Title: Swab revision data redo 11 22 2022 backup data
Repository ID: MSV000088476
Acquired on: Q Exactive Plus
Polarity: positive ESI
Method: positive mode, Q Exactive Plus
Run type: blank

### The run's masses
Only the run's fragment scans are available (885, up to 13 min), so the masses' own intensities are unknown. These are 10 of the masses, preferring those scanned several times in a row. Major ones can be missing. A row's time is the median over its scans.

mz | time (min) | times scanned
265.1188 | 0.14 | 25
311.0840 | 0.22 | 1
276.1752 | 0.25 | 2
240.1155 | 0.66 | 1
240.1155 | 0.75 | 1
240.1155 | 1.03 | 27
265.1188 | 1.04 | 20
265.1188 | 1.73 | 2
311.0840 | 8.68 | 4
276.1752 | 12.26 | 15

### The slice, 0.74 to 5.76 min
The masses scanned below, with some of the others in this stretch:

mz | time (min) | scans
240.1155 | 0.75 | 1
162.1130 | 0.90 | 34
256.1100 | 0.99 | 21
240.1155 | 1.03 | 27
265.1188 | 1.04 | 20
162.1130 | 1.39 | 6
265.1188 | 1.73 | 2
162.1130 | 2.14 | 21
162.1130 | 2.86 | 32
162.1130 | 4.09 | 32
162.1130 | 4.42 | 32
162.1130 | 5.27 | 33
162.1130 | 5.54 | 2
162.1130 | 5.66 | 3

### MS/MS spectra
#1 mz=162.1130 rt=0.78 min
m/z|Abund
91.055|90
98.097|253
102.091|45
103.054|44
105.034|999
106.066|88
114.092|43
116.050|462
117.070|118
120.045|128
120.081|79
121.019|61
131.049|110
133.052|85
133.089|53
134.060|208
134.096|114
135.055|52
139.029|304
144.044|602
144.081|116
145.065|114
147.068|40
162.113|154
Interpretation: Composition C7H16NO3+; not identified further. A better scan would help confirm this.

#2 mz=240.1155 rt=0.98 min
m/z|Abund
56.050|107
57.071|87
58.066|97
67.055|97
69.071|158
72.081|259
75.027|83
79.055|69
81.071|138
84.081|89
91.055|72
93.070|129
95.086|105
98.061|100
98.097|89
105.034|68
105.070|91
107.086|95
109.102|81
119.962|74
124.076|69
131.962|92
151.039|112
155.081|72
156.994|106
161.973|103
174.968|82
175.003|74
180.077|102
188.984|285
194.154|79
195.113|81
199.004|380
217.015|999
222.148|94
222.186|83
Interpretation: Low-mass fragments fit 109.102 C8H13+, 107.086 C8H11+, 105.070 C8H9+, 98.097 C6H12N+, 95.086 C7H11+, 93.070 C7H9+, 91.055 C7H7+, 84.081 C5H10N+, 81.071 C6H9+, 79.055 C6H7+, 72.081 C4H10N+, 69.071 C5H9+, 67.055 C5H7+, 58.066 C3H8N+, 57.071 C4H9+, 56.050 C3H6N+.

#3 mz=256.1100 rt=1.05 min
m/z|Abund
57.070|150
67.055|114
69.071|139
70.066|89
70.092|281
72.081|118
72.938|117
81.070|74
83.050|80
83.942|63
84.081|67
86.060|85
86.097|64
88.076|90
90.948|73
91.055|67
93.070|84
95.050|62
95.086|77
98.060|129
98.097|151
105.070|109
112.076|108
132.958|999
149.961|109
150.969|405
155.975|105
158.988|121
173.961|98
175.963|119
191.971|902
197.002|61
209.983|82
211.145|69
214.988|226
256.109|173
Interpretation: Tentative composition C13H19ClNO2+. The call may need more than this one scan. Much of the strong signal is not assigned to this ion.

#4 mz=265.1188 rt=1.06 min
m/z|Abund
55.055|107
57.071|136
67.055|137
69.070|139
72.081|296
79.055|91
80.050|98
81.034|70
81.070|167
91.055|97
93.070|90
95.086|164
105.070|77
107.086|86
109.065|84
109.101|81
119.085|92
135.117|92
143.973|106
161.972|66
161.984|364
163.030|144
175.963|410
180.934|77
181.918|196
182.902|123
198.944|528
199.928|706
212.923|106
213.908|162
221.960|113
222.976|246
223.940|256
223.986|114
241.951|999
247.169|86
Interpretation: Composition C13H17N2O4+; not identified further. A better scan would help confirm this. Much of the strong signal is not assigned to this ion.

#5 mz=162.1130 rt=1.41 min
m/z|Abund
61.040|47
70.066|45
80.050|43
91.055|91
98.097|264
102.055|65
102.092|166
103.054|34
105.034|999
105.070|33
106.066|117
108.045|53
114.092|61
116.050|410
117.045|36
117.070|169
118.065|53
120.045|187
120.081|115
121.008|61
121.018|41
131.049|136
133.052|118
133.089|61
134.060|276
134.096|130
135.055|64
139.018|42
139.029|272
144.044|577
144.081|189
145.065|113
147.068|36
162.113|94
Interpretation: Tentative composition C7H16NO3+. The call may need more than this one scan.

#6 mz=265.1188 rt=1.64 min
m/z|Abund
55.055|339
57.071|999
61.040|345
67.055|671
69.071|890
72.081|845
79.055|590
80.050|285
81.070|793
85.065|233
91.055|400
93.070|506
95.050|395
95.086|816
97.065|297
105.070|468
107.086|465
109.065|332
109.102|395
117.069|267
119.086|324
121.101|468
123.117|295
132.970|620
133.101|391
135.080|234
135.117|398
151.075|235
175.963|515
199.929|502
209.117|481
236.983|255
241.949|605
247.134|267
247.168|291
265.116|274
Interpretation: Likely Phenylacetylglutamine, NC(=O)CCC(NC(=O)Cc1ccccc1)C(=O)O (C13H16N2O4, [M+H]+). Confidence 0.89. Class: Carboxylic acids and derivatives. A better scan would help confirm this.
Candidates for C13H16N2O4 [M+H]+, with the chance of each:
  Phenylacetylglutamine, NC(=O)CCC(NC(=O)Cc1ccccc1)C(=O)O: 0.89
  something else: 0.11
Assigned peaks:
  55.055: C4H7+
  57.071: C4H9+
  67.055: C5H7+
  69.071: C5H9+
  72.081: C4H10N+
  79.055: C6H7+ (*c1ccccc1)
  80.050: C5H6N+
  81.070: C6H9+
  85.065: C5H9O+
  91.055: C7H7+ benzyl/tropylium
  93.070: C7H9+ (*Cc1ccccc1)
  95.050: C6H7O+
  95.086: C7H11+
  97.065: C6H9O+
  105.070: C8H9+
  107.086: C8H11+
  109.065: C7H9O+
  109.102: C8H13+
  117.069: C9H9+
  119.086: C9H11+
  121.101: C9H13+
  123.117: C9H15+
  133.101: C10H13+
  135.080: C9H11O+
  135.117: C10H15+
  151.075: C9H11O2+
  209.117: C12H17O3+
  265.116: precursor

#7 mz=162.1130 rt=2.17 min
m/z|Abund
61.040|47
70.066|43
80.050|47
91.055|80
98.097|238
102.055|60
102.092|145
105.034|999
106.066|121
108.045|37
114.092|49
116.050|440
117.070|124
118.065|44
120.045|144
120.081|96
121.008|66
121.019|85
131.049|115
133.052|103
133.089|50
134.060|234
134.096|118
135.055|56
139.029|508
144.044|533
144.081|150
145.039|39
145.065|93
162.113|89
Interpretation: Tentative composition C7H16NO3+. This ion alone may not settle the call.

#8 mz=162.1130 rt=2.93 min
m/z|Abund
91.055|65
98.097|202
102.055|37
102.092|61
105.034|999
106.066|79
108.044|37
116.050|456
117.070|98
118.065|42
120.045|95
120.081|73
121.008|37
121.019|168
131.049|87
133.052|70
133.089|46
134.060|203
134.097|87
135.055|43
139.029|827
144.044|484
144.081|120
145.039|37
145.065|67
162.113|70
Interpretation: Tentative composition C7H16NO3+. This ion alone may not settle the call.

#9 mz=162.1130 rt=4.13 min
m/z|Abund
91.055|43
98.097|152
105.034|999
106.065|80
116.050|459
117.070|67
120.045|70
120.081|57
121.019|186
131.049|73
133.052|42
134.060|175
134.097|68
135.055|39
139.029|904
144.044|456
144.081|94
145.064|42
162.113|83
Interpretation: Tentative composition C7H16NO3+. This ion alone may not settle the call.

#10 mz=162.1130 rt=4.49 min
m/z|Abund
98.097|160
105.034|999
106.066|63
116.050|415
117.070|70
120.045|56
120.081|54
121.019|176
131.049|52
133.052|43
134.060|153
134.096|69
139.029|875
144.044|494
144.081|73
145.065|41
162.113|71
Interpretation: Tentative composition C7H16NO3+. This ion alone may not settle the call.

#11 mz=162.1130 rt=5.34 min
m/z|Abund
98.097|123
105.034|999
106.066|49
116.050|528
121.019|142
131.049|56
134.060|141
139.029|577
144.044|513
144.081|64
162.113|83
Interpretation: Tentative composition C7H16NO3+. This ion alone may not settle the call.

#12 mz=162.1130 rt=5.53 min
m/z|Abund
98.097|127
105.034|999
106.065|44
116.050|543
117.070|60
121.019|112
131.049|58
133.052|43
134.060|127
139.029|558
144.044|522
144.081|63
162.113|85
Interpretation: Tentative composition C7H16NO3+. This ion alone may not settle the call.

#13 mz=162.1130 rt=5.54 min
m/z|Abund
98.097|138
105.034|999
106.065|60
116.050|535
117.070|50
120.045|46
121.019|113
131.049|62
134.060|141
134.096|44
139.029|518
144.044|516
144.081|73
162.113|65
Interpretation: Tentative composition C7H16NO3+. This ion alone may not settle the call.

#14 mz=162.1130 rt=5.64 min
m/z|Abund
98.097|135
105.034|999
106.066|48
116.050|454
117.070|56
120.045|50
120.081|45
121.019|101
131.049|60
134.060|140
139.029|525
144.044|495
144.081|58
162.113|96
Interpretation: Tentative composition C7H16NO3+. This ion alone may not settle the call.

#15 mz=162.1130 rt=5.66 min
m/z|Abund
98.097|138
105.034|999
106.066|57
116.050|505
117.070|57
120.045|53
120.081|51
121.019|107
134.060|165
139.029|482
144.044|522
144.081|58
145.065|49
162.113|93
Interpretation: Tentative composition C7H16NO3+. This ion alone may not settle the call.

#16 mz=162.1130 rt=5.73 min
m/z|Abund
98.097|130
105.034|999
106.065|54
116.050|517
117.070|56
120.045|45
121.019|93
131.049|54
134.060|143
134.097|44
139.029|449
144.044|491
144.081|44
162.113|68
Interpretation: Tentative composition C7H16NO3+. This ion alone may not settle the call.

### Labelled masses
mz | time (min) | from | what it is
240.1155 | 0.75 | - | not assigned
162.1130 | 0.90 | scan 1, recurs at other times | probably C7H16NO3+ (perhaps background, or a peak's tail)
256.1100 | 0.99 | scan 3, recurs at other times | tentatively C13H19ClNO2+ (the spectrum may be mixed) (perhaps background, or a peak's tail)
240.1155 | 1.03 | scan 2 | not assigned
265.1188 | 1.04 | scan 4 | probably C13H17N2O4+ (the spectrum may be mixed)
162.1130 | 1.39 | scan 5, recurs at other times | tentatively C7H16NO3+ (perhaps background, or a peak's tail)
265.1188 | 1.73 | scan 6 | likely Phenylacetylglutamine, C13H16N2O4 [M+H]+
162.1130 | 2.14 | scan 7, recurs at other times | tentatively C7H16NO3+ (perhaps background, or a peak's tail)
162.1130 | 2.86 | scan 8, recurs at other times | tentatively C7H16NO3+ (perhaps background, or a peak's tail)
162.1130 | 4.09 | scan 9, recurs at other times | tentatively C7H16NO3+ (perhaps background, or a peak's tail)
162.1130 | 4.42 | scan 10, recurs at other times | tentatively C7H16NO3+ (perhaps background, or a peak's tail)
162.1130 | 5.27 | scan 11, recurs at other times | tentatively C7H16NO3+ (perhaps background, or a peak's tail)
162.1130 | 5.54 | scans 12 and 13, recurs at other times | tentatively C7H16NO3+ (perhaps background, or a peak's tail)
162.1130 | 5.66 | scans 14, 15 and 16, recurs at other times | tentatively C7H16NO3+ (perhaps background, or a peak's tail)